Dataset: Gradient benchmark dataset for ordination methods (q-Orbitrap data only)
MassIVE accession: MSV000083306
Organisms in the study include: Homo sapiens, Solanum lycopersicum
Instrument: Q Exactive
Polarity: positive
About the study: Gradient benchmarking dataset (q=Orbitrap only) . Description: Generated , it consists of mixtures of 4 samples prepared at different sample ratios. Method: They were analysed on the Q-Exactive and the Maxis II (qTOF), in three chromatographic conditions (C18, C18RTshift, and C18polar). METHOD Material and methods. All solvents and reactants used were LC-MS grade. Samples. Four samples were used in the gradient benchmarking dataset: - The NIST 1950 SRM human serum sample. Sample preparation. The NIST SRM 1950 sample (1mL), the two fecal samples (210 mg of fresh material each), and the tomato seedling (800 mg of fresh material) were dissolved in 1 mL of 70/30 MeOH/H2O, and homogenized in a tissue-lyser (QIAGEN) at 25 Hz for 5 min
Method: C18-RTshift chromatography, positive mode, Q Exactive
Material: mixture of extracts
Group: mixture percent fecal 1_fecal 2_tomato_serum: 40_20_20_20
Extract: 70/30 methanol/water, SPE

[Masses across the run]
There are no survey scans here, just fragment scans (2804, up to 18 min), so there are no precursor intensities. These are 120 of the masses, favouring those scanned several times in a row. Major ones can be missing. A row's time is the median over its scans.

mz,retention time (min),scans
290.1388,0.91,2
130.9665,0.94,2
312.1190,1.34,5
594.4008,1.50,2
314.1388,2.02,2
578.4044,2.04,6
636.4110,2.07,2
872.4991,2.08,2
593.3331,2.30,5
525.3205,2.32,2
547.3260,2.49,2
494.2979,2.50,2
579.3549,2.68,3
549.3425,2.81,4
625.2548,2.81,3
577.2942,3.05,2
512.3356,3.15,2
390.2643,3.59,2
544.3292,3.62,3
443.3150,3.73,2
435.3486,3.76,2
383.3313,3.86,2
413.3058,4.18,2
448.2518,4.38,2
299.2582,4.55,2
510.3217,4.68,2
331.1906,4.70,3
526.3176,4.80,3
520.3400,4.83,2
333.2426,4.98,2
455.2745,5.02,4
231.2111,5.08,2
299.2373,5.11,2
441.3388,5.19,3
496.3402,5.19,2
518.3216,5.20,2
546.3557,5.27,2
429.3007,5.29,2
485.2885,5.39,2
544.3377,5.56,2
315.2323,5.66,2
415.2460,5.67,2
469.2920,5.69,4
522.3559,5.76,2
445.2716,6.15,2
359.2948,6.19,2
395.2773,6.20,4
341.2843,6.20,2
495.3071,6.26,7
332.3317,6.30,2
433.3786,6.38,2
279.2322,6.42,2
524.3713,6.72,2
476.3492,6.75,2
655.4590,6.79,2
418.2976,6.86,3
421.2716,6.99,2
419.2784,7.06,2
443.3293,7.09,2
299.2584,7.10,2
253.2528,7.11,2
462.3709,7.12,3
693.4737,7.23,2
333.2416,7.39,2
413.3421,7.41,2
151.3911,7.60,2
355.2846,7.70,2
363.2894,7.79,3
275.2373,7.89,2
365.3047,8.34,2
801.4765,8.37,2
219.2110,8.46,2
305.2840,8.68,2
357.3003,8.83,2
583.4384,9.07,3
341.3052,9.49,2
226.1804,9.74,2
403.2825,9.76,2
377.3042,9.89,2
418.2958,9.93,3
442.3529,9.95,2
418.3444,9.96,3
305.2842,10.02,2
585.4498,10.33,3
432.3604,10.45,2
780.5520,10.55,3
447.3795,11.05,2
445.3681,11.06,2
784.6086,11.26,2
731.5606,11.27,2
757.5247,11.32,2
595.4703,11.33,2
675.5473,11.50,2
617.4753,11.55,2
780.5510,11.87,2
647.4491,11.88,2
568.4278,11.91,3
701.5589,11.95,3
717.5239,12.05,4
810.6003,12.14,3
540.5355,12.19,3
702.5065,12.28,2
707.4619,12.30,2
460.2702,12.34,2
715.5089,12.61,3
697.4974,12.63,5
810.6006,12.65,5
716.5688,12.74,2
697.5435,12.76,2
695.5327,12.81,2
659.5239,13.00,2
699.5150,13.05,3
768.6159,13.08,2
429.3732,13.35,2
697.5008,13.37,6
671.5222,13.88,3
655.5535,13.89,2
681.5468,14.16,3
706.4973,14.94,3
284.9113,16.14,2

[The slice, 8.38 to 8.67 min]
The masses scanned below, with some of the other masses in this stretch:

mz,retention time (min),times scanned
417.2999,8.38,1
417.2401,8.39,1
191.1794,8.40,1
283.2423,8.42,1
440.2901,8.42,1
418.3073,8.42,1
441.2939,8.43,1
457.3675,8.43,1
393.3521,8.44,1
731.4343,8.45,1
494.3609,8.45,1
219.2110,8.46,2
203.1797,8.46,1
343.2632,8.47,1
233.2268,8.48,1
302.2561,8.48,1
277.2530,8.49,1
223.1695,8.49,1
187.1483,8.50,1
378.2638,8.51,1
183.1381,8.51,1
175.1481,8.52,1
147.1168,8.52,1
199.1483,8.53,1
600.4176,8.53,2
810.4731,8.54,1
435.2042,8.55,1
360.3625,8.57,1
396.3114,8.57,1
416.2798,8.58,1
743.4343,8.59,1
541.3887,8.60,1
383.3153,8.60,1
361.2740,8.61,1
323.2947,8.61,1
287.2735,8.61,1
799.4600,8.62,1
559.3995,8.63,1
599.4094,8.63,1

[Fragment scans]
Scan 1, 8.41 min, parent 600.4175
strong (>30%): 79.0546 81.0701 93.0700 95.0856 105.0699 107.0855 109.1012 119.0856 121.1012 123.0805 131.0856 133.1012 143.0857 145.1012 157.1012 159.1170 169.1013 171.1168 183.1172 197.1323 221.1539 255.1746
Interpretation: Small ions: 171.1168 C13H15+, 169.1013 C13H13+, 159.1170 C12H15+, 157.1012 C12H13+, 145.1012 C11H13+, 143.0857 C11H11+, 131.0856 C10H11+, 123.0805 C8H11O+, 119.0856 C9H11+, 109.1012 C8H13+, 107.0855 C8H11+, 105.0699 C8H9+, 95.0856 C7H11+, 93.0700 C7H9+, 81.0701 C6H9+, 79.0546 C6H7+. Ranked ion formulas (unconfirmed): C36H59NO4P+ 0.12. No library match.

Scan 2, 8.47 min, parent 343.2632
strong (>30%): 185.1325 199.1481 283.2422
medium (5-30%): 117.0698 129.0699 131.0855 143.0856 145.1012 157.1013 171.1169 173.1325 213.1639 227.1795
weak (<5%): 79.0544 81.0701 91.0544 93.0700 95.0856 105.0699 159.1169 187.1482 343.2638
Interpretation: The ion is C23H35O2+.
Chance of each structure for C23H38O4 [M+H-2H2O]+:
- 0.11 Meteneprost, C=C1CC(O)C(C=CC(O)C(C)(C)CCCC)C1CC=CCCCC(=O)O
- 0.89 something else
Peak formulas, by exact mass:
- m/z 81.0701 C6H9+
- m/z 95.0856 C7H11+
- m/z 105.0699 C8H9+
- m/z 117.0698 C9H9+
- m/z 129.0699 C10H9+
- m/z 131.0855 C10H11+
- m/z 143.0856 C11H11+
- m/z 145.1012 C11H13+
- m/z 157.1013 C12H13+
- m/z 159.1169 C12H15+
- m/z 171.1169 C13H15+
- m/z 173.1325 C13H17+
- m/z 185.1325 C14H17+
- m/z 199.1481 C15H19+
- m/z 213.1639 C16H21+
- m/z 227.1795 C17H23+
- m/z 283.2422 C21H31+ loss of C2H4O2
- m/z 343.2638 precursor

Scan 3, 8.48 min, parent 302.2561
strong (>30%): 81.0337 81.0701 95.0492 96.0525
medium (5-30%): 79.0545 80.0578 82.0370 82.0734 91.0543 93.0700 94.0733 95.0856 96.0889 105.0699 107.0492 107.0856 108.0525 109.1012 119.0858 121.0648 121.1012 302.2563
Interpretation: Small ions: 109.1012 C8H13+, 107.0856 C8H11+, 95.0856 C7H11+, 95.0492 C6H7O+, 93.0700 C7H9+, 91.0543 C7H7+, 81.0701 C6H9+, 81.0337 C5H5O+, 79.0545 C6H7+. Formula: undetermined. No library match.

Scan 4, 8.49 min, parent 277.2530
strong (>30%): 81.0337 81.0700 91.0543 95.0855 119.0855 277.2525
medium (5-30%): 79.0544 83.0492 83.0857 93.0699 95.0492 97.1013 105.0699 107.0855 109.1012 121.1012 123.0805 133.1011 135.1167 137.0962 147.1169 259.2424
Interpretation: The ion is C19H33O+.
Peak formulas, by exact mass:
- m/z 79.0544 C6H7+
- m/z 81.0337 C5H5O+
- m/z 81.0700 C6H9+
- m/z 83.0492 C5H7O+
- m/z 83.0857 C6H11+
- m/z 91.0543 C7H7+
- m/z 93.0699 C7H9+
- m/z 95.0492 C6H7O+
- m/z 95.0855 C7H11+
- m/z 97.1013 C7H13+
- m/z 105.0699 C8H9+
- m/z 107.0855 C8H11+
- m/z 109.1012 C8H13+
- m/z 119.0855 C9H11+
- m/z 123.0805 C8H11O+
- m/z 137.0962 C9H13O+
- m/z 147.1169 C11H15+
- m/z 259.2424 C19H31+ loss of H2O
- m/z 277.2525 precursor

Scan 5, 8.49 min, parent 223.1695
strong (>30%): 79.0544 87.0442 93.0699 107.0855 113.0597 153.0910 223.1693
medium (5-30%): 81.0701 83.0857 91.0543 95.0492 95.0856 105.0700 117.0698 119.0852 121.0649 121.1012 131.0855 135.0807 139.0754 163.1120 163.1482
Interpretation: A weak lead: FA 14:3, C14H22O2, [M+H]+.
Peak formulas, by exact mass:
- m/z 79.0544 C6H7+
- m/z 81.0701 C6H9+
- m/z 83.0857 C6H11+
- m/z 87.0442 C4H7O2+
- m/z 91.0543 C7H7+
- m/z 93.0699 C7H9+
- m/z 95.0492 C6H7O+
- m/z 95.0856 C7H11+
- m/z 105.0700 C8H9+
- m/z 107.0855 C8H11+
- m/z 113.0597 C6H9O2+
- m/z 117.0698 C9H9+
- m/z 119.0852 C9H11+
- m/z 121.0649 C8H9O+
- m/z 135.0807 C9H11O+ loss of C5H12O
- m/z 139.0754 C8H11O2+ loss of C6H12
- m/z 153.0910 C9H13O2+ loss of C5H10
- m/z 163.1120 C11H15O+ loss of C3H8O
- m/z 163.1482 C12H19+ loss of C2H4O2
- m/z 223.1693 precursor

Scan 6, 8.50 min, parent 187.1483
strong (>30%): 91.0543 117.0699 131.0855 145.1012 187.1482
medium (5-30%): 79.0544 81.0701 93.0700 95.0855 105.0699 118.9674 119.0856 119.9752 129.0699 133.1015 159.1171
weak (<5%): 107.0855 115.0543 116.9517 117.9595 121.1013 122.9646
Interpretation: Appears at about the same time as scan 5, and the two masses fit one molecule, C14H22O2, as [M+H]+ there and [M+H-2H2O]+ here. The ion is then C14H19+.
Peak formulas, by exact mass:
- m/z 79.0544 C6H7+
- m/z 81.0701 C6H9+
- m/z 91.0543 C7H7+ loss of C7H12
- m/z 93.0700 C7H9+ loss of C7H10
- m/z 95.0855 C7H11+ loss of C7H8
- m/z 105.0699 C8H9+ loss of C6H10
- m/z 107.0855 C8H11+ loss of C6H8
- m/z 117.0699 C9H9+ loss of C5H10
- m/z 119.0856 C9H11+ loss of C5H8
- m/z 129.0699 C10H9+ loss of C4H10
- m/z 131.0855 C10H11+ loss of C4H8
- m/z 145.1012 C11H13+ loss of C3H6
- m/z 159.1171 C12H15+ loss of C2H4
- m/z 187.1482 precursor

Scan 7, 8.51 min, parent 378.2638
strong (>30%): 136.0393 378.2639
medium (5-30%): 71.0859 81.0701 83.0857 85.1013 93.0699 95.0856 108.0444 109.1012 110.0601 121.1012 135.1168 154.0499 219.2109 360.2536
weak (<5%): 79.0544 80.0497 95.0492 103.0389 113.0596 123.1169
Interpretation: The ion is C22H36NO4+. Class: Benzene and substituted derivatives.
Peak formulas, by exact mass:
- m/z 71.0859 C5H11+
- m/z 79.0544 C6H7+
- m/z 80.0497 C5H6N+
- m/z 81.0701 C6H9+
- m/z 83.0857 C6H11+
- m/z 85.1013 C6H13+
- m/z 93.0699 C7H9+
- m/z 95.0492 C6H7O+
- m/z 95.0856 C7H11+
- m/z 103.0389 C4H7O3+
- m/z 108.0444 C6H6NO+
- m/z 109.1012 C8H13+
- m/z 110.0601 C6H8NO+
- m/z 113.0596 C6H9O2+
- m/z 136.0393 C7H6NO2+
- m/z 154.0499 C7H8NO3+
- m/z 219.2109 C16H27+
- m/z 360.2536 C22H34NO3+ loss of H2O
- m/z 378.2639 precursor

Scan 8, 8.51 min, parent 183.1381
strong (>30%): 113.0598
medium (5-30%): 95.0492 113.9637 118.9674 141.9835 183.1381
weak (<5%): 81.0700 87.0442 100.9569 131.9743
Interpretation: Ion C11H19O2+, likely [M+H]+ of C11H18O2; structure open.
Peak formulas, by exact mass:
- m/z 95.0492 C6H7O+ loss of C5H12O
- m/z 113.0598 C6H9O2+ loss of C5H10
- m/z 183.1381 precursor

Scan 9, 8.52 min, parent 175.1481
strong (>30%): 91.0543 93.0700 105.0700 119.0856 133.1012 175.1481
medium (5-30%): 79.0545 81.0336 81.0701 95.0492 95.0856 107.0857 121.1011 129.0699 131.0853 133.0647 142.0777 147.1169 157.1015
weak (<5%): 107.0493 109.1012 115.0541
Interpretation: The ion is C13H19+.
Peak formulas, by exact mass:
- m/z 79.0545 C6H7+ loss of C7H12
- m/z 81.0701 C6H9+ loss of C7H10
- m/z 91.0543 C7H7+ loss of C6H12
- m/z 93.0700 C7H9+ loss of C6H10
- m/z 95.0856 C7H11+ loss of C6H8
- m/z 105.0700 C8H9+ loss of C5H10
- m/z 107.0857 C8H11+ loss of C5H8
- m/z 109.1012 C8H13+ loss of C5H6
- m/z 119.0856 C9H11+ loss of C4H8
- m/z 131.0853 C10H11+ loss of C3H8
- m/z 147.1169 C11H15+ loss of C2H4
- m/z 175.1481 precursor

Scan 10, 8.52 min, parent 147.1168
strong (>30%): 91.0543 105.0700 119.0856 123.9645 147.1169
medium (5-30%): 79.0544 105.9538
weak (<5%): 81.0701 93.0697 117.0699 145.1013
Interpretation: Best ion formula, uncertain: C11H15+.
Peak formulas, by exact mass:
- m/z 79.0544 C6H7+ loss of C5H8
- m/z 81.0701 C6H9+ loss of C5H6
- m/z 91.0543 C7H7+ loss of C4H8
- m/z 105.0700 C8H9+ loss of C3H6
- m/z 119.0856 C9H11+ loss of C2H4
- m/z 147.1169 precursor

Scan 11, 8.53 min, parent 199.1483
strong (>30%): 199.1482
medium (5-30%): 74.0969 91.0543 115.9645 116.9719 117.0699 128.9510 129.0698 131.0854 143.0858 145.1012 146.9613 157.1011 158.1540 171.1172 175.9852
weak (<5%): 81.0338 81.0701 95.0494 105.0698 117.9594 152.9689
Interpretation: The ion is C15H19+.
Peak formulas, by exact mass:
- m/z 81.0701 C6H9+
- m/z 91.0543 C7H7+
- m/z 105.0698 C8H9+ loss of C7H10
- m/z 117.0699 C9H9+ loss of C6H10
- m/z 129.0698 C10H9+ loss of C5H10
- m/z 131.0854 C10H11+ loss of C5H8
- m/z 143.0858 C11H11+ loss of C4H8
- m/z 145.1012 C11H13+ loss of C4H6
- m/z 157.1011 C12H13+ loss of C3H6
- m/z 171.1172 C13H15+ loss of C2H4
- m/z 199.1482 precursor

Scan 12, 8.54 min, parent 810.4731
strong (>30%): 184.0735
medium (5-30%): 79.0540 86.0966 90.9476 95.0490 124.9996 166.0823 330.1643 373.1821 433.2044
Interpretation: Small ions: 95.0490 C6H7O+, 86.0966 C5H12N+, 79.0540 C6H7+. Formula: undetermined. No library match.

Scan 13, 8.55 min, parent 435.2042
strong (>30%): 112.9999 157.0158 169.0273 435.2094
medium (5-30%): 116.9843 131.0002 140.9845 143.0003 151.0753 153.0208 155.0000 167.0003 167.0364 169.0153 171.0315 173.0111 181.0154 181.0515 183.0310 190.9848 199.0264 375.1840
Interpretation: Mass differences fit C2H4O2 to 375.1840. Formula: undetermined. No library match.

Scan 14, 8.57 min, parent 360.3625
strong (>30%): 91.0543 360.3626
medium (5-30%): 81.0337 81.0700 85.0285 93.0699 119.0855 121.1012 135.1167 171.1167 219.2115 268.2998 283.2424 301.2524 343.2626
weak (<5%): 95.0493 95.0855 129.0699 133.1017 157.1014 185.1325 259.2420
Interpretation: Cetalkonium, CCCCCCCCCCCCCCCC[N+](C)(C)Cc1ccccc1 or a close isomer (C25H46N, [M]+). Class: Benzene and substituted derivatives.
Peak formulas, by exact mass:
- m/z 81.0700 C6H9+
- m/z 91.0543 C7H7+
- m/z 93.0699 C7H9+
- m/z 95.0855 C7H11+
- m/z 119.0855 C9H11+
- m/z 219.2115 C16H27+
- m/z 259.2420 C19H31+
- m/z 268.2998 C18H38N+ loss of C7H8
- m/z 360.3626 precursor

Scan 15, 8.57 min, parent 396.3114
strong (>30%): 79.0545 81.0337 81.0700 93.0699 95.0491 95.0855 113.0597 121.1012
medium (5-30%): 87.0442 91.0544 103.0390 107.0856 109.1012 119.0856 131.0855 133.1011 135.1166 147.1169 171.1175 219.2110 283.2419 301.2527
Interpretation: The ion is C23H42NO4+.
Peak formulas, by exact mass:
- m/z 79.0545 C6H7+
- m/z 81.0337 C5H5O+
- m/z 81.0700 C6H9+
- m/z 87.0442 C4H7O2+
- m/z 91.0544 C7H7+
- m/z 93.0699 C7H9+
- m/z 95.0491 C6H7O+
- m/z 95.0855 C7H11+
- m/z 103.0390 C4H7O3+
- m/z 107.0856 C8H11+
- m/z 109.1012 C8H13+
- m/z 113.0597 C6H9O2+
- m/z 119.0856 C9H11+
- m/z 131.0855 C10H11+
- m/z 147.1169 C11H15+
- m/z 171.1175 C13H15+
- m/z 219.2110 C16H27+
- m/z 283.2419 C21H31+
- m/z 301.2527 C21H33O+

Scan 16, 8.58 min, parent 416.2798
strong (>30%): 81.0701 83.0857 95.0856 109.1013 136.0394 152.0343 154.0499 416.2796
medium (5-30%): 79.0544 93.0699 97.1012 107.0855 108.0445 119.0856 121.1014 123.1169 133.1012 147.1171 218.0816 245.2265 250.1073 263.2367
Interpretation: Ion C25H38NO4+, likely [M+H]+ of C25H37NO4; structure open.
Peak formulas, by exact mass:
- m/z 79.0544 C6H7+
- m/z 81.0701 C6H9+
- m/z 83.0857 C6H11+
- m/z 93.0699 C7H9+
- m/z 95.0856 C7H11+
- m/z 97.1012 C7H13+
- m/z 107.0855 C8H11+
- m/z 108.0445 C6H6NO+
- m/z 109.1013 C8H13+
- m/z 119.0856 C9H11+
- m/z 136.0394 C7H6NO2+
- m/z 147.1171 C11H15+
- m/z 152.0343 C7H6NO3+
- m/z 154.0499 C7H8NO3+
- m/z 218.0816 C12H12NO3+
- m/z 245.2265 C18H29+
- m/z 250.1073 C13H16NO4+
- m/z 263.2367 C18H31O+
- m/z 416.2796 precursor

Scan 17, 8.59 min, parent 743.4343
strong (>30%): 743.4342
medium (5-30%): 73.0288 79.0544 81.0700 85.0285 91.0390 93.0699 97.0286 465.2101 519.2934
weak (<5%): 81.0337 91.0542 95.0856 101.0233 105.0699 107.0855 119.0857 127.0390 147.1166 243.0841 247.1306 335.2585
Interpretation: Ion C40H64NaO11+, likely [M+Na]+ of C40H64O11; structure open.
Peak formulas, by exact mass:
- m/z 73.0288 C3H5O2+
- m/z 79.0544 C6H7+
- m/z 81.0337 C5H5O+
- m/z 81.0700 C6H9+
- m/z 85.0285 C4H5O2+
- m/z 91.0390 C3H7O3+
- m/z 91.0542 C7H7+
- m/z 93.0699 C7H9+
- m/z 95.0856 C7H11+
- m/z 97.0286 C5H5O2+
- m/z 101.0233 C4H5O3+
- m/z 105.0699 C8H9+
- m/z 107.0855 C8H11+
- m/z 119.0857 C9H11+
- m/z 127.0390 C6H7O3+
- m/z 147.1166 C11H15+
- m/z 243.0841 C9H16NaO6+
- m/z 247.1306 C13H20NaO3+
- m/z 335.2585 C21H35O3+
- m/z 465.2101 C22H34NaO9+
- m/z 519.2934 C27H44NaO8+
- m/z 743.4342 precursor

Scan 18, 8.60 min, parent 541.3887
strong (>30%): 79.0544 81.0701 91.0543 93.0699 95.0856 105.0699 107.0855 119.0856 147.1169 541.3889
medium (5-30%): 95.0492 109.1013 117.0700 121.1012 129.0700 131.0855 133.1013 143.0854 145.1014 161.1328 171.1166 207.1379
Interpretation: Best ion formula, uncertain: C34H53O5+.
Peak formulas, by exact mass:
- m/z 79.0544 C6H7+
- m/z 81.0701 C6H9+
- m/z 91.0543 C7H7+
- m/z 93.0699 C7H9+
- m/z 95.0492 C6H7O+
- m/z 95.0856 C7H11+
- m/z 105.0699 C8H9+
- m/z 107.0855 C8H11+
- m/z 109.1013 C8H13+
- m/z 117.0700 C9H9+
- m/z 119.0856 C9H11+
- m/z 129.0700 C10H9+
- m/z 131.0855 C10H11+
- m/z 143.0854 C11H11+
- m/z 145.1014 C11H13+
- m/z 147.1169 C11H15+
- m/z 161.1328 C12H17+
- m/z 171.1166 C13H15+
- m/z 207.1379 C13H19O2+
- m/z 541.3889 precursor

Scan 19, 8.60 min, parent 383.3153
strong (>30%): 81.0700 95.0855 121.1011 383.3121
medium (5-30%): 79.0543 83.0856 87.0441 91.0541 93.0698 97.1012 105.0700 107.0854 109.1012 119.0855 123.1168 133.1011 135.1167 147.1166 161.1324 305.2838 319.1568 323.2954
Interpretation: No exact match. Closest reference: Avocadene 2-acetate, C=CCCCCCCCCCCCC(O)CC(CO)OC(C)=O ([M+H]+ 329.2686), shifted by +54.0470 (+C4H6). Formula C23H42O4, [M+H]+. The scaffold is a hypothesis.
Peak formulas, by exact mass:
- m/z 79.0543 C6H7+
- m/z 81.0700 C6H9+
- m/z 83.0856 C6H11+
- m/z 87.0441 C4H7O2+
- m/z 91.0541 C7H7+
- m/z 93.0698 C7H9+
- m/z 95.0855 C7H11+
- m/z 97.1012 C7H13+
- m/z 105.0700 C8H9+
- m/z 107.0854 C8H11+
- m/z 109.1012 C8H13+
- m/z 147.1166 C11H15+
- m/z 161.1324 C12H17+
- m/z 305.2838 C21H37O+ loss of C2H6O3
- m/z 323.2954 C21H39O2+ loss of C2H4O2
- m/z 383.3121 precursor

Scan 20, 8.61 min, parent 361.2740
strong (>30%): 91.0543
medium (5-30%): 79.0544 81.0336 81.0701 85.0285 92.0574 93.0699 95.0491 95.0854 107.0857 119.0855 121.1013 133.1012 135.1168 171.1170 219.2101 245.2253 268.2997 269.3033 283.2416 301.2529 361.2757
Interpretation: The ion is C23H37O3+.
Peak formulas, by exact mass:
- m/z 79.0544 C6H7+
- m/z 81.0336 C5H5O+
- m/z 81.0701 C6H9+
- m/z 85.0285 C4H5O2+
- m/z 91.0543 C7H7+
- m/z 93.0699 C7H9+
- m/z 95.0491 C6H7O+
- m/z 95.0854 C7H11+
- m/z 107.0857 C8H11+
- m/z 119.0855 C9H11+
- m/z 171.1170 C13H15+
- m/z 219.2101 C16H27+
- m/z 283.2416 C21H31+ loss of C2H6O3
- m/z 301.2529 C21H33O+ loss of C2H4O2
- m/z 361.2757 precursor

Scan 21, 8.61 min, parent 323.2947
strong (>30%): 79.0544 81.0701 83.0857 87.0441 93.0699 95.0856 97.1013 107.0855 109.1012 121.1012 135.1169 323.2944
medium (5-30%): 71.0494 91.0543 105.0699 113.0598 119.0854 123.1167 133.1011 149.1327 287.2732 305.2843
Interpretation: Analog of FA 20:2; mass difference +14.0157, +CH2. That gives C21H38O2 ([M+H]+). Likely change: one more CH2 (methylated form or homolog). Treat the relationship as a lead only.
Peak formulas, by exact mass:
- m/z 79.0544 C6H7+
- m/z 81.0701 C6H9+
- m/z 83.0857 C6H11+
- m/z 91.0543 C7H7+
- m/z 93.0699 C7H9+
- m/z 95.0856 C7H11+
- m/z 97.1013 C7H13+
- m/z 105.0699 C8H9+
- m/z 107.0855 C8H11+
- m/z 109.1012 C8H13+
- m/z 119.0854 C9H11+
- m/z 149.1327 C11H17+
- m/z 287.2732 C21H35+ loss of 2 H2O
- m/z 305.2843 C21H37O+ loss of H2O
- m/z 323.2944 precursor

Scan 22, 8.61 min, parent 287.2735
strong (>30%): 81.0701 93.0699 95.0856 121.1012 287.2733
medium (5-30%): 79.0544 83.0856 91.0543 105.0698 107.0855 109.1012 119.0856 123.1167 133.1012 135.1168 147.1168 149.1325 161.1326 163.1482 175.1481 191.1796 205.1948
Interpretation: The ion is C21H35+.
Peak formulas, by exact mass:
- m/z 79.0544 C6H7+
- m/z 81.0701 C6H9+
- m/z 83.0856 C6H11+
- m/z 91.0543 C7H7+
- m/z 93.0699 C7H9+
- m/z 95.0856 C7H11+
- m/z 105.0698 C8H9+
- m/z 107.0855 C8H11+
- m/z 109.1012 C8H13+
- m/z 119.0856 C9H11+
- m/z 147.1168 C11H15+
- m/z 149.1325 C11H17+
- m/z 161.1326 C12H17+
- m/z 163.1482 C12H19+
- m/z 175.1481 C13H19+
- m/z 191.1796 C14H23+ loss of C7H12
- m/z 205.1948 C15H25+ loss of C6H10
- m/z 287.2733 precursor

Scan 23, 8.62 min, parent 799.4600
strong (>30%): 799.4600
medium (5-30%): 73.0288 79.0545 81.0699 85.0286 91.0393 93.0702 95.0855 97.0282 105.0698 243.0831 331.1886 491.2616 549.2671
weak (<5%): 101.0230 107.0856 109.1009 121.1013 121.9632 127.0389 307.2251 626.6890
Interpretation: Ion C43H68NaO12+, likely [M+Na]+ of C43H68O12; structure open. This ion alone may not settle the call.
Peak formulas, by exact mass:
- m/z 73.0288 C3H5O2+
- m/z 79.0545 C6H7+
- m/z 81.0699 C6H9+
- m/z 85.0286 C4H5O2+
- m/z 91.0393 C3H7O3+
- m/z 93.0702 C7H9+
- m/z 95.0855 C7H11+
- m/z 97.0282 C5H5O2+
- m/z 101.0230 C4H5O3+
- m/z 105.0698 C8H9+
- m/z 107.0856 C8H11+
- m/z 109.1009 C8H13+
- m/z 127.0389 C6H7O3+
- m/z 243.0831 C9H16NaO6+
- m/z 307.2251 C17H32NaO3+
- m/z 331.1886 C18H28NaO4+
- m/z 491.2616 C25H40NaO8+
- m/z 549.2671 C27H42NaO10+
- m/z 799.4600 precursor

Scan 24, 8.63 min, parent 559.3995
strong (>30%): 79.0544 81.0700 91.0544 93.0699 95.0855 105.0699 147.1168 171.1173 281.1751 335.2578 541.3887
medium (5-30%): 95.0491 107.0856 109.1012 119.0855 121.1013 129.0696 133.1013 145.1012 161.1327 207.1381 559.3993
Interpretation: Best ion formula, uncertain: C34H55O6+.
Peak formulas, by exact mass:
- m/z 79.0544 C6H7+
- m/z 81.0700 C6H9+
- m/z 91.0544 C7H7+
- m/z 93.0699 C7H9+
- m/z 95.0491 C6H7O+
- m/z 95.0855 C7H11+
- m/z 105.0699 C8H9+
- m/z 107.0856 C8H11+
- m/z 109.1012 C8H13+
- m/z 119.0855 C9H11+
- m/z 129.0696 C10H9+
- m/z 145.1012 C11H13+
- m/z 147.1168 C11H15+
- m/z 161.1327 C12H17+
- m/z 171.1173 C13H15+
- m/z 207.1381 C13H19O2+
- m/z 281.1751 C16H25O4+
- m/z 335.2578 C21H35O3+
- m/z 541.3887 C34H53O5+ loss of H2O
- m/z 559.3993 precursor

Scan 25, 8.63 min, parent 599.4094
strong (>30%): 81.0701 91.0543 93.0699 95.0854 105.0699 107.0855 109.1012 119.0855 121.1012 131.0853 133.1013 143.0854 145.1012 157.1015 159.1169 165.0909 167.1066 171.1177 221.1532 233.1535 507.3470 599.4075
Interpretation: The ion is C40H55O4+. Class: Prenol lipids.
Peak formulas, by exact mass:
- m/z 81.0701 C6H9+
- m/z 91.0543 C7H7+
- m/z 93.0699 C7H9+
- m/z 95.0854 C7H11+
- m/z 105.0699 C8H9+
- m/z 107.0855 C8H11+
- m/z 109.1012 C8H13+
- m/z 119.0855 C9H11+
- m/z 131.0853 C10H11+
- m/z 143.0854 C11H11+
- m/z 145.1012 C11H13+
- m/z 157.1015 C12H13+
- m/z 159.1169 C12H15+
- m/z 165.0909 C10H13O2+
- m/z 167.1066 C10H15O2+
- m/z 171.1177 C13H15+
- m/z 221.1532 C14H21O2+
- m/z 233.1535 C15H21O2+
- m/z 507.3470 C33H47O4+ loss of C7H8
- m/z 599.4075 precursor

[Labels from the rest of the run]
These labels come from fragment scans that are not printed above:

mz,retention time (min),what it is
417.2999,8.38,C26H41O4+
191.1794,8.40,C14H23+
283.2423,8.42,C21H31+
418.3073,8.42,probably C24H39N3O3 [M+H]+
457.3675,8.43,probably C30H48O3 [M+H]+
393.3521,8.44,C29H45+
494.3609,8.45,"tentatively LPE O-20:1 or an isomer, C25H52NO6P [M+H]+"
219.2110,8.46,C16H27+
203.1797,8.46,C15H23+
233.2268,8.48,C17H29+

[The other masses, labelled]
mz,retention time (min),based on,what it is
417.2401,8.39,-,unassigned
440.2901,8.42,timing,probably [M+Na]+ of the molecule that gives 418.3073 (C24H39N3O3)
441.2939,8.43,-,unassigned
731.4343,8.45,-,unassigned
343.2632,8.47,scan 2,C23H35O2+
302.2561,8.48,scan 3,unassigned
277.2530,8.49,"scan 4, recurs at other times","C19H33O+ (perhaps background, or a peak's tail)"
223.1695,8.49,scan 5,"tentatively FA 14:3, C14H22O2 [M+H]+"
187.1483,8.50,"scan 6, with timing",probably [M+H-2H2O]+ of the molecule that gives 223.1695 (tentatively FA 14:3)
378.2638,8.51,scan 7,C22H36NO4+
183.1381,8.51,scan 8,probably C11H18O2 [M+H]+
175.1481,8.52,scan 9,C13H19+
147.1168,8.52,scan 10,tentatively C11H15+
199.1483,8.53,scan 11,C15H19+
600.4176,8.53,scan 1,unassigned
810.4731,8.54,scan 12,unassigned
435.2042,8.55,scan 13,unassigned
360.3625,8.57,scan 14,"Cetalkonium or an isomer, C25H46N [M]+, usually a lab contaminant"
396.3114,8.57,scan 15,C23H42NO4+
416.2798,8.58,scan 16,probably C25H37NO4 [M+H]+
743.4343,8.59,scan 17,probably C40H64O11 [M+Na]+
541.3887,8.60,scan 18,tentatively C34H53O5+
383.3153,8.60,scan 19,probably C23H42O4 [M+H]+
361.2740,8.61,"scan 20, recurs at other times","C23H37O3+ (perhaps background, or a peak's tail)"
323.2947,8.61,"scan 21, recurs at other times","probably C21H38O2 [M+H]+ (perhaps background, or a peak's tail)"
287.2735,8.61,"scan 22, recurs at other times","C21H35+ (perhaps background, or a peak's tail)"
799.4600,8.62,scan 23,probably C43H68O12 [M+Na]+
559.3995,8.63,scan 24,tentatively C34H55O6+
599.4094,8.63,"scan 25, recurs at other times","C40H55O4+ (perhaps background, or a peak's tail)"

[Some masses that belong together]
- At 8.42 min, 2 masses probably come from one molecule, C24H39N3O3: 418.3073 [M+H]+ and 440.2901 [M+Na]+.
- At 8.49 min, 2 masses probably come from one molecule, tentatively FA 14:3 (C14H22O2): 223.1695 [M+H]+ and 187.1483 [M+H-2H2O]+.